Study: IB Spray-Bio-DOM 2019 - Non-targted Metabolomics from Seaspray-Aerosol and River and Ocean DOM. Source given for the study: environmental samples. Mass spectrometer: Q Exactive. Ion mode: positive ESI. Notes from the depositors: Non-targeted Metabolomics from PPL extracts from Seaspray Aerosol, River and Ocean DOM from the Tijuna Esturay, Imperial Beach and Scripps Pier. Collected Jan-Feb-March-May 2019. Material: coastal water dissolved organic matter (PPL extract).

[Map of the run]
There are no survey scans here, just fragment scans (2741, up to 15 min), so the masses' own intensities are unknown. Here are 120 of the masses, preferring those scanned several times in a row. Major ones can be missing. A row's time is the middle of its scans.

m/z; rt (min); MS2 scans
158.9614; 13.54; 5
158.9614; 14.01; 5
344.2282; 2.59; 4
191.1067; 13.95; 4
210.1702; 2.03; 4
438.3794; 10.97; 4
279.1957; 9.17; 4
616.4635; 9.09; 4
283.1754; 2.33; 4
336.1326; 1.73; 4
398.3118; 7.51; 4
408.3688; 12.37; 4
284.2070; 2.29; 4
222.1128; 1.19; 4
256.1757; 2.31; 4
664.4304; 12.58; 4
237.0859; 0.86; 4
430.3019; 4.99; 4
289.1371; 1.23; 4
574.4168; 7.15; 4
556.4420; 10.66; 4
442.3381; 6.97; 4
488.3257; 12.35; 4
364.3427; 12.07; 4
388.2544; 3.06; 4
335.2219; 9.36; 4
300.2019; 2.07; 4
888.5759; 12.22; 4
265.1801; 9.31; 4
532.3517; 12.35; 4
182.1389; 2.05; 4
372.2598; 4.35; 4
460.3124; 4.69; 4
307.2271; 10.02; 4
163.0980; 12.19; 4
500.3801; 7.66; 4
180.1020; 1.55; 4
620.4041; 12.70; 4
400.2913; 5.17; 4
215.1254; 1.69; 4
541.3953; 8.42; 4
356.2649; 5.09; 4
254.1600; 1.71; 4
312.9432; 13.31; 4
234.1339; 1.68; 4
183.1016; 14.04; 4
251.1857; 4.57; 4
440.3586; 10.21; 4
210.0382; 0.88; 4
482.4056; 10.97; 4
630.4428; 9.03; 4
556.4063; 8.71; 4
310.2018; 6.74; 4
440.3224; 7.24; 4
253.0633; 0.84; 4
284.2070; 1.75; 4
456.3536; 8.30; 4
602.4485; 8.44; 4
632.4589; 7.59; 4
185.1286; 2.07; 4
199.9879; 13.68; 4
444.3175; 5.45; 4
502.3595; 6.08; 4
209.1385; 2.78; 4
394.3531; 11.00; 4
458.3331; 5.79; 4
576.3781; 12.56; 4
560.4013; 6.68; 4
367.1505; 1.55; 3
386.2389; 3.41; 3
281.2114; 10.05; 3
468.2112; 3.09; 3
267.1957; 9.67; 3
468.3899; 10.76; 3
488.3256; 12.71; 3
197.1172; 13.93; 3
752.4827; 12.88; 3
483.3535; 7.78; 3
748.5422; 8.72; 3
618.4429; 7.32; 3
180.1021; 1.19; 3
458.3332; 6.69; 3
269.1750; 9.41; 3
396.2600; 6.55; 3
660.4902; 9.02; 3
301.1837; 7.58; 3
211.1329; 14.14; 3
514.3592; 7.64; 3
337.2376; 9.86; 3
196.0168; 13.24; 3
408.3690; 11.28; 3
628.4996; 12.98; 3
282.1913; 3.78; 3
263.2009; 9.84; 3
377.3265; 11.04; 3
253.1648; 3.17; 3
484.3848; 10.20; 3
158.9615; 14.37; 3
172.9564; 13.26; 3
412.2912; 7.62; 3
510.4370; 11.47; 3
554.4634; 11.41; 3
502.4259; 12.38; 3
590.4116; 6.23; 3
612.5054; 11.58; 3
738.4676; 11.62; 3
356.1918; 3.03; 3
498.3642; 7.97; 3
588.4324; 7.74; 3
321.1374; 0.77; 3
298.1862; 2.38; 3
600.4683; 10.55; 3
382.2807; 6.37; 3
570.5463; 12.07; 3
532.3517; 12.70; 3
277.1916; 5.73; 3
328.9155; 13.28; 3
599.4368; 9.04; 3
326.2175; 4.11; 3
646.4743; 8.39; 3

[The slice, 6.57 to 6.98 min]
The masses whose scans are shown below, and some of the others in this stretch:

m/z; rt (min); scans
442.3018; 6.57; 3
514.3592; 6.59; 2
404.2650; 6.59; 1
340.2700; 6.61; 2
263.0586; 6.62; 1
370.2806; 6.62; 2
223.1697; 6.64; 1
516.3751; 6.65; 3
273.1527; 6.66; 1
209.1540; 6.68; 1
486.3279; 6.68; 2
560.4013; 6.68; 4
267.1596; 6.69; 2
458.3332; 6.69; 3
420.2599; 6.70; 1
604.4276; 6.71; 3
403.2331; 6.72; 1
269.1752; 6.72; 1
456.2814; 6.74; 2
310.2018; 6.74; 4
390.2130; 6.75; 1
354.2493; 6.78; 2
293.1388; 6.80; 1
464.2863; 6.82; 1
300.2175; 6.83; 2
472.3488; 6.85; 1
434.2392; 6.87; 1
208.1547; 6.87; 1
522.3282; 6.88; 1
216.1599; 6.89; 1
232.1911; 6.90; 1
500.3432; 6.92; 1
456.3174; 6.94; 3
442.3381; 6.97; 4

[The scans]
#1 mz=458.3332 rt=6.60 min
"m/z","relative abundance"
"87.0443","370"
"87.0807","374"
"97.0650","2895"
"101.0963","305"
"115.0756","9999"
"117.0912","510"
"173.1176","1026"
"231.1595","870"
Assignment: Best ion formula, uncertain: C21H48NO9+. Another ion of the same compound would help confirm this. (p = 0.85).
Annotated peaks: 97.0650 C6H9O+; 115.0756 C6H11O2+; 117.0912 C6H13O2+; 173.1176 C9H17O3+; 231.1595 C12H23O4+

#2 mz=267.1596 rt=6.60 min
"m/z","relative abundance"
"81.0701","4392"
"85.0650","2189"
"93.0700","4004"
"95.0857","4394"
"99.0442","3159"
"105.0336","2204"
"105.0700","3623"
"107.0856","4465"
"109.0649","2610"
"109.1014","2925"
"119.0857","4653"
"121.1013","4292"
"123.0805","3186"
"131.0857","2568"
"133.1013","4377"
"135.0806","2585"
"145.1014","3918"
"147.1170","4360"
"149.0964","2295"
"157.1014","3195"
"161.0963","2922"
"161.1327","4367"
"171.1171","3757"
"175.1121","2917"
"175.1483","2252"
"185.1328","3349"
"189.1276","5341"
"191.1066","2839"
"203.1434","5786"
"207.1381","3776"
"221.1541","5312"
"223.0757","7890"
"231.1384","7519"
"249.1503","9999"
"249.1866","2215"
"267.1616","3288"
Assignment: Ion formula C15H23O4+; adduct and structure open. (p = 1.00). Class: Prenol lipids.
Annotated peaks: 81.0701 C6H9+ (loss of C9H14O4); 85.0650 C5H9O+ (loss of C10H14O3); 93.0700 C7H9+ (loss of C8H14O4); 95.0857 C7H11+ (loss of C8H12O4); 99.0442 C5H7O2+ (loss of C10H16O2); 105.0336 C7H5O+ (loss of C8H18O3); 105.0700 C8H9+ (loss of C7H14O4); 107.0856 C8H11+ (loss of C7H12O4); 109.0649 C7H9O+ (loss of C8H14O3); 109.1014 C8H13+ (loss of C7H10O4); 119.0857 C9H11+ (loss of C6H12O4); 121.1013 C9H13+ (loss of C6H10O4); 123.0805 C8H11O+ (loss of C7H12O3); 131.0857 C10H11+ (loss of C5H12O4); 135.0806 C9H11O+ (loss of C6H12O3); 145.1014 C11H13+ (loss of C4H10O4); 147.1170 C11H15+ (loss of C4H8O4); 149.0964 C10H13O+ (loss of C5H10O3); 157.1014 C12H13+; 161.0963 C11H13O+ (loss of C4H10O3); 161.1327 C12H17+ (loss of C3H6O4); 171.1171 C13H15+; 175.1121 C12H15O+ (loss of C3H8O3); 175.1483 C13H19+ (loss of C2H4O4); 185.1328 C14H17+; 189.1276 C13H17O+ (loss of C2H6O3); 191.1066 C12H15O2+ (loss of C3H8O2); 203.1434 C14H19O+ (loss of CH2O2 + H2O); 207.1381 C13H19O2+ (loss of C2H4O2); 221.1541 C14H21O2+ (loss of CH2O2); 231.1384 C15H19O2+ (loss of 2 H2O); 267.1616 C15H23O4+ (precursor)

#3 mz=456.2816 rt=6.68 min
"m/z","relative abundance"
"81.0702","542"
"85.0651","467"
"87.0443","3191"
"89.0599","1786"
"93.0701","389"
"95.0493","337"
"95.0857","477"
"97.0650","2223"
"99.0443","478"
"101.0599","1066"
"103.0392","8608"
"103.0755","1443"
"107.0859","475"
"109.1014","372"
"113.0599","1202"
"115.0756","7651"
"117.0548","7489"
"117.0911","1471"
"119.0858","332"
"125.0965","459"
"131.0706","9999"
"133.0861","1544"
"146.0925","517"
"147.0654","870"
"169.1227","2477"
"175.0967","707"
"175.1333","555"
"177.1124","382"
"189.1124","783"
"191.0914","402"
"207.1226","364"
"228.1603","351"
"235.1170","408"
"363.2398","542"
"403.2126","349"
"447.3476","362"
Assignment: C20H42NO10+; most likely C20H38O10 as [M+NH4]+. No structure assigned. (p = 0.93). Class: Carboxylic acids and derivatives.
Annotated peaks: 81.0702 C6H9+; 85.0651 C5H9O+; 87.0443 C4H7O2+; 89.0599 C4H9O2+; 95.0857 C7H11+; 97.0650 C6H9O+; 99.0443 C5H7O2+; 101.0599 C5H9O2+; 103.0392 C4H7O3+; 103.0755 C5H11O2+; 107.0859 C8H11+; 113.0599 C6H9O2+; 115.0756 C6H11O2+; 117.0548 C5H9O3+; 117.0911 C6H13O2+; 125.0965 C8H13O+; 131.0706 C6H11O3+; 147.0654 C6H11O4+; 169.1227 C10H17O2+; 175.0967 C8H15O4+; 175.1333 C9H19O3+; 189.1124 C9H17O4+; 191.0914 C8H15O5+; 235.1170 C10H19O6+

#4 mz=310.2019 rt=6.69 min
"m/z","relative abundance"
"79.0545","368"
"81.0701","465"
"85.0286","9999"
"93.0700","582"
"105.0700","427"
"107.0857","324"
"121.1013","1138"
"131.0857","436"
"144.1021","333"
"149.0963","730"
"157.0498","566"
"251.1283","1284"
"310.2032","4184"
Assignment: Lipid: CAR 10:3 (C17H27NO4, [M+H]+).
Annotated peaks: 81.0701 C6H9+; 85.0286 C4H5O2+; 93.0700 C7H9+; 105.0700 C8H9+; 121.1013 C9H13+ (loss of C8H15NO4); 131.0857 C10H11+ (loss of C7H17NO4); 149.0963 C10H13O+ (loss of C7H15NO3); 157.0498 C7H9O4+ (loss of C10H19N); 251.1283 C14H19O4+ (loss of C3H9N); 310.2032 C17H28NO4+ (precursor)

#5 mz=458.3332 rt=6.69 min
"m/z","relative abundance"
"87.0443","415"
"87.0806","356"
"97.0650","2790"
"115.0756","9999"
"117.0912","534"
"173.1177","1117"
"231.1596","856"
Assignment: Best ion formula, uncertain: C21H48NO9+. Another ion of the same compound would help confirm this. (p = 0.85).
Annotated peaks: 87.0443 C4H7O2+; 97.0650 C6H9O+; 115.0756 C6H11O2+; 117.0912 C6H13O2+; 173.1177 C9H17O3+; 231.1596 C12H23O4+

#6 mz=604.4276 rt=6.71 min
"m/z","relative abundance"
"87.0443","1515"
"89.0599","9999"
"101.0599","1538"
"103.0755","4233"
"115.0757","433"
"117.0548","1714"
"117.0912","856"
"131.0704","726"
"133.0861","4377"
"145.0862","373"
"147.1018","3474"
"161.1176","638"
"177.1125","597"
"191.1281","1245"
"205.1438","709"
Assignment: C28H62NO12+; most likely C28H58O12 as [M+NH4]+. No structure assigned. (p = 0.94). Class: Organooxygen compounds.
Annotated peaks: 87.0443 C4H7O2+; 89.0599 C4H9O2+; 101.0599 C5H9O2+; 103.0755 C5H11O2+; 115.0757 C6H11O2+; 117.0548 C5H9O3+; 117.0912 C6H13O2+; 131.0704 C6H11O3+; 147.1018 C7H15O3+; 161.1176 C8H17O3+; 177.1125 C8H17O4+; 191.1281 C9H19O4+; 205.1438 C10H21O4+

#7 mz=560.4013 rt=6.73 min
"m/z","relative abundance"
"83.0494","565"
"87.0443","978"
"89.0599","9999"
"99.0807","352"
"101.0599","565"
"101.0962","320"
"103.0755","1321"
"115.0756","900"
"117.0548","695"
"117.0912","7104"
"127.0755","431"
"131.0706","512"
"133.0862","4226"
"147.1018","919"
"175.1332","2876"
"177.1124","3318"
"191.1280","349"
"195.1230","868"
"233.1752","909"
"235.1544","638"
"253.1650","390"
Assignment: C26H58NO11+; most likely C26H54O11 as [M+NH4]+. No structure assigned. (p = 0.99). Class: Organooxygen compounds.
Possible structures for C26H54O11 [M+NH4]+ (probability): CC(CO)OCC(C)OCC(C)OCC(C)OCC(C)OCC(C)OCCOCCOCCOCCO (in silico) 0.18; other 0.82
Annotated peaks: 83.0494 C5H7O+; 87.0443 C4H7O2+; 89.0599 C4H9O2+; 101.0599 C5H9O2+; 103.0755 C5H11O2+; 115.0756 C6H11O2+; 117.0548 C5H9O3+; 117.0912 C6H13O2+; 127.0755 C7H11O2+; 131.0706 C6H11O3+; 147.1018 C7H15O3+; 175.1332 C9H19O3+; 177.1124 C8H17O4+; 195.1230 C8H19O5+; 233.1752 C12H25O4+; 235.1544 C11H23O5+

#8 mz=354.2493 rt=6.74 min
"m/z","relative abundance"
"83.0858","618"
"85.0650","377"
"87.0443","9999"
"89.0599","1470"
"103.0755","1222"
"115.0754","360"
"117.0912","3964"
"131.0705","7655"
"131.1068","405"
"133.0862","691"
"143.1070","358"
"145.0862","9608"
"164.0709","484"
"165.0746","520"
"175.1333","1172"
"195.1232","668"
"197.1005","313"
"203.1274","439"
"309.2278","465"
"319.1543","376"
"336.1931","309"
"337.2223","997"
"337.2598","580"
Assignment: C16H36NO7+; most likely C16H32O7 as [M+NH4]+. No structure assigned. (p = 0.85).
Annotated peaks: 83.0858 C6H11+; 87.0443 C4H7O2+; 89.0599 C4H9O2+; 103.0755 C5H11O2+; 117.0912 C6H13O2+; 131.0705 C6H11O3+; 131.1068 C7H15O2+; 145.0862 C7H13O3+; 164.0709 C9H10NO2+; 175.1333 C9H19O3+ (loss of C7H17NO4); 195.1232 C8H19O5+ (loss of C8H17NO2); 309.2278 C15H33O6+ (loss of CH3NO); 337.2223 C16H33O7+ (loss of NH3)

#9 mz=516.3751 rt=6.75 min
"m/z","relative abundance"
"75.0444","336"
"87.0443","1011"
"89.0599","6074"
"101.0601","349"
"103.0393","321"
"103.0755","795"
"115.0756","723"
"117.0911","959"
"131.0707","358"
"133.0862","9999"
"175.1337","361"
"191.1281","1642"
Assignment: C24H54NO10+; most likely C24H50O10 as [M+NH4]+. No structure assigned. (p = 0.96). Class: Organooxygen compounds.
Annotated peaks: 87.0443 C4H7O2+; 89.0599 C4H9O2+; 103.0755 C5H11O2+; 115.0756 C6H11O2+; 117.0911 C6H13O2+; 191.1281 C9H19O4+

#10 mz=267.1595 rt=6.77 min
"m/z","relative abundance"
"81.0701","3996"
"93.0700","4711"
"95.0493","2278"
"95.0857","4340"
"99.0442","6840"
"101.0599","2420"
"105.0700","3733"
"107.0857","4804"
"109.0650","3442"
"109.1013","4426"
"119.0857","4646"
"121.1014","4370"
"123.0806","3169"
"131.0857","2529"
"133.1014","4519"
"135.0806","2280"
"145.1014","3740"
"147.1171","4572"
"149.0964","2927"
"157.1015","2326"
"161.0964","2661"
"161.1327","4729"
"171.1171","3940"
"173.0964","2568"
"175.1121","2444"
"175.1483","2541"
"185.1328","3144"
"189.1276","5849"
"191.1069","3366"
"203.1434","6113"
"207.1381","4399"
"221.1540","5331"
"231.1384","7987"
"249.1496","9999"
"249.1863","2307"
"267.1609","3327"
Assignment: Ion formula C15H23O4+; adduct and structure open. (p = 1.00). Class: Prenol lipids.
Annotated peaks: 81.0701 C6H9+ (loss of C9H14O4); 93.0700 C7H9+ (loss of C8H14O4); 95.0493 C6H7O+ (loss of C9H16O3); 95.0857 C7H11+ (loss of C8H12O4); 99.0442 C5H7O2+ (loss of C10H16O2); 101.0599 C5H9O2+ (loss of C10H14O2); 105.0700 C8H9+ (loss of C7H14O4); 107.0857 C8H11+ (loss of C7H12O4); 109.0650 C7H9O+ (loss of C8H14O3); 109.1013 C8H13+ (loss of C7H10O4); 119.0857 C9H11+ (loss of C6H12O4); 121.1014 C9H13+ (loss of C6H10O4); 123.0806 C8H11O+ (loss of C7H12O3); 131.0857 C10H11+ (loss of C5H12O4); 135.0806 C9H11O+ (loss of C6H12O3); 145.1014 C11H13+ (loss of C4H10O4); 147.1171 C11H15+ (loss of C4H8O4); 149.0964 C10H13O+ (loss of C5H10O3); 157.1015 C12H13+; 161.0964 C11H13O+ (loss of C4H10O3); 161.1327 C12H17+ (loss of C3H6O4); 171.1171 C13H15+; 173.0964 C12H13O+; 175.1121 C12H15O+ (loss of C3H8O3); 175.1483 C13H19+ (loss of C2H4O4); 185.1328 C14H17+; 189.1276 C13H17O+ (loss of C2H6O3); 191.1069 C12H15O2+ (loss of C3H8O2); 203.1434 C14H19O+ (loss of CH2O2 + H2O); 207.1381 C13H19O2+ (loss of C2H4O2); 221.1540 C14H21O2+ (loss of CH2O2); 231.1384 C15H19O2+ (loss of 2 H2O); 249.1496 C15H21O3+ (loss of H2O); 267.1609 C15H23O4+ (precursor)

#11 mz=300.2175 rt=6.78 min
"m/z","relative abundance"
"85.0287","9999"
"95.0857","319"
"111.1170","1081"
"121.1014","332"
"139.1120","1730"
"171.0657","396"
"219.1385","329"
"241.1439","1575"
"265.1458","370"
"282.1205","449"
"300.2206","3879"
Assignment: Level 3: CAR 9:1 | C16H29NO4 | [M+H]+.
Annotated peaks: 85.0287 C4H5O2+; 111.1170 C8H15+ (loss of C8H15NO4); 139.1120 C9H15O+ (loss of C7H15NO3); 241.1439 C13H21O4+ (loss of C3H9N); 300.2206 C16H30NO4+ (precursor)

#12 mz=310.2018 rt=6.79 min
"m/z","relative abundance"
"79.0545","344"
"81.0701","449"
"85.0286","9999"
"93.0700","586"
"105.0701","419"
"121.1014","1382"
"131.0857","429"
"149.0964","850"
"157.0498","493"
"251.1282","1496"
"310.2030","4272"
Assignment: Lipid: CAR 10:3 (C17H27NO4, [M+H]+). Double-bond position and branching are not determined.
Annotated peaks: 81.0701 C6H9+; 85.0286 C4H5O2+; 93.0700 C7H9+; 105.0701 C8H9+; 121.1014 C9H13+ (loss of C8H15NO4); 131.0857 C10H11+ (loss of C7H17NO4); 149.0964 C10H13O+ (loss of C7H15NO3); 157.0498 C7H9O4+ (loss of C10H19N); 251.1282 C14H19O4+ (loss of C3H9N); 310.2030 C17H28NO4+ (precursor)

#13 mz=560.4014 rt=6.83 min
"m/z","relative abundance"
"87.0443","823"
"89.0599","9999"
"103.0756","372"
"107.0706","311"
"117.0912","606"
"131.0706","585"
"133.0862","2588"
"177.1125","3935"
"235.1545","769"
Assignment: C26H58NO11+; most likely C26H54O11 as [M+NH4]+. No structure assigned. (p = 0.78). Class: Organooxygen compounds.
Possible structures for C26H54O11 [M+NH4]+ (probability): CC(CO)OCC(C)OCC(C)OCC(C)OCC(C)OCC(C)OCCOCCOCCOCCO (in silico) 0.12; CC(O)COC(C)COC(C)COC(C)COC(C)COC(C)COCCOCCOCCOCCO (in silico) 0.04; other 0.84
Annotated peaks: 87.0443 C4H7O2+; 89.0599 C4H9O2+; 117.0912 C6H13O2+; 131.0706 C6H11O3+; 177.1125 C8H17O4+; 235.1545 C11H23O5+

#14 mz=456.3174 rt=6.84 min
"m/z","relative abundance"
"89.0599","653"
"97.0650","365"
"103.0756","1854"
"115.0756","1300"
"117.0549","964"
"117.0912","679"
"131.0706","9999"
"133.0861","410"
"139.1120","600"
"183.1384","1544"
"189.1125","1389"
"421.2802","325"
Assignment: C21H46NO9+; most likely C21H42O9 as [M+NH4]+. No structure assigned. (p = 0.88).
Annotated peaks: 89.0599 C4H9O2+; 103.0756 C5H11O2+; 115.0756 C6H11O2+; 117.0549 C5H9O3+; 117.0912 C6H13O2+; 131.0706 C6H11O3+; 139.1120 C9H15O+; 183.1384 C11H19O2+; 189.1125 C9H17O4+

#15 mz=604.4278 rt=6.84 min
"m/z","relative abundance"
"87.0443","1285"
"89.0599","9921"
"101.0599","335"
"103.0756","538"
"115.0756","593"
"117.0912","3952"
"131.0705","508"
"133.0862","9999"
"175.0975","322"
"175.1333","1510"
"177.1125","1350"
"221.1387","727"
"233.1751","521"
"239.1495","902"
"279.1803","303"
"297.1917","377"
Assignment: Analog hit: undecaethylene glycol | OCCOCCOCCOCCOCCOCCOCCOCCOCCOCCOCCO | [M+NH4]+ | delta +84.0939 | +C6H12. That gives C28H58O12 ([M+NH4]+). The link is tentative.
Annotated peaks: 87.0443 C4H7O2+; 89.0599 C4H9O2+; 131.0705 C6H11O3+; 175.0975 C8H15O4+; 177.1125 C8H17O4+; 221.1387 C10H21O5+

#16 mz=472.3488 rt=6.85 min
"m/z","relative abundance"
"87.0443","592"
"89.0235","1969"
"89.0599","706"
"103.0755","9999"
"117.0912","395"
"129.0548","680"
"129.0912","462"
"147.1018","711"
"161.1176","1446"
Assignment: C22H50NO9+; most likely C22H46O9 as [M+NH4]+. No structure assigned. (p = 0.95). Class: Organooxygen compounds.
Annotated peaks: 87.0443 C4H7O2+; 89.0235 C3H5O3+; 89.0599 C4H9O2+; 103.0755 C5H11O2+; 129.0548 C6H9O3+; 129.0912 C7H13O2+; 147.1018 C7H15O3+; 161.1176 C8H17O3+

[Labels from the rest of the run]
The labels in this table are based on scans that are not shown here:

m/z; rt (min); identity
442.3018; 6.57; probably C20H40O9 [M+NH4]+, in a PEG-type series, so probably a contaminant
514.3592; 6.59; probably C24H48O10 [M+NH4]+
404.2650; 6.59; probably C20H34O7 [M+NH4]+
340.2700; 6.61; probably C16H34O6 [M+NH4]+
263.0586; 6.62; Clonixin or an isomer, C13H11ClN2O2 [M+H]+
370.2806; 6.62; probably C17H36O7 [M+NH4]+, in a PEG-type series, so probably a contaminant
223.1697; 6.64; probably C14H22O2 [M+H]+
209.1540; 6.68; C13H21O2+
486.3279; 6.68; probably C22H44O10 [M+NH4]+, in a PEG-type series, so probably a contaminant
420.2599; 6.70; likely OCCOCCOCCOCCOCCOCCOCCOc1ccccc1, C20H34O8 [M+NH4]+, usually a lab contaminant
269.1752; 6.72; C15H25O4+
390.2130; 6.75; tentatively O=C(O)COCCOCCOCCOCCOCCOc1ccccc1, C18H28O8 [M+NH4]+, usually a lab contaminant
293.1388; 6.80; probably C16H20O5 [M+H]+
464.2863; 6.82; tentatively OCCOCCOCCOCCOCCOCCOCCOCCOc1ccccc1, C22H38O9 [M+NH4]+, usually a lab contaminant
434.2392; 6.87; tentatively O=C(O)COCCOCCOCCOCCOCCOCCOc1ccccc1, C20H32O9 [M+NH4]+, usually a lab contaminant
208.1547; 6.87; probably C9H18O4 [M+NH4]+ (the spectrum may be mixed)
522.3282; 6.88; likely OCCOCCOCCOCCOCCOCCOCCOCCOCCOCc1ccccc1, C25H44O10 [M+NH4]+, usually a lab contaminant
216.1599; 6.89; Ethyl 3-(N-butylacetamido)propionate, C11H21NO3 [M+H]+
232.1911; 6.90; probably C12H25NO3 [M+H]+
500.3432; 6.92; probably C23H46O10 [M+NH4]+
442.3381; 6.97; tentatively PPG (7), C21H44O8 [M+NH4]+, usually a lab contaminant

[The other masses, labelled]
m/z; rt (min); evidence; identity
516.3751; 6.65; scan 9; probably C24H50O10 [M+NH4]+, in a PEG-type series, so probably a contaminant
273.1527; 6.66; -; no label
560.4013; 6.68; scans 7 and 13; probably C26H54O11 [M+NH4]+, in a PEG-type series, so probably a contaminant
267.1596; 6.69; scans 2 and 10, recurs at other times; C15H23O4+ (perhaps background, or a peak's tail)
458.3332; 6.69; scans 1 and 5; tentatively C21H48NO9+, in a PEG-type series, so probably a contaminant
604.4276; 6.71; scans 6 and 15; probably C28H58O12 [M+NH4]+, in a PEG-type series, so probably a contaminant
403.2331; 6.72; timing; probably [M+H]+ of the molecule that gives 420.2599 (likely OCCOCCOCCOCCOCCOCCOCCOc1ccccc1), usually a lab contaminant
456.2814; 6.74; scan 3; probably C20H38O10 [M+NH4]+
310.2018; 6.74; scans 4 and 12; CAR 10:3, C17H27NO4 [M+H]+
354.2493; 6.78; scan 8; probably C16H32O7 [M+NH4]+, in a PEG-type series, so probably a contaminant
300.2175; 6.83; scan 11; CAR 9:1, C16H29NO4 [M+H]+
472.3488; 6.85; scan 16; probably C22H46O9 [M+NH4]+, in a PEG-type series, so probably a contaminant
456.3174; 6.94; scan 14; probably C21H42O9 [M+NH4]+

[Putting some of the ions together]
- At 6.70 min, 2 masses probably come from one molecule, likely OCCOCCOCCOCCOCCOCCOCCOc1ccccc1 (C20H34O8), usually a lab contaminant: 420.2599 [M+NH4]+ and 403.2331 [M+H]+.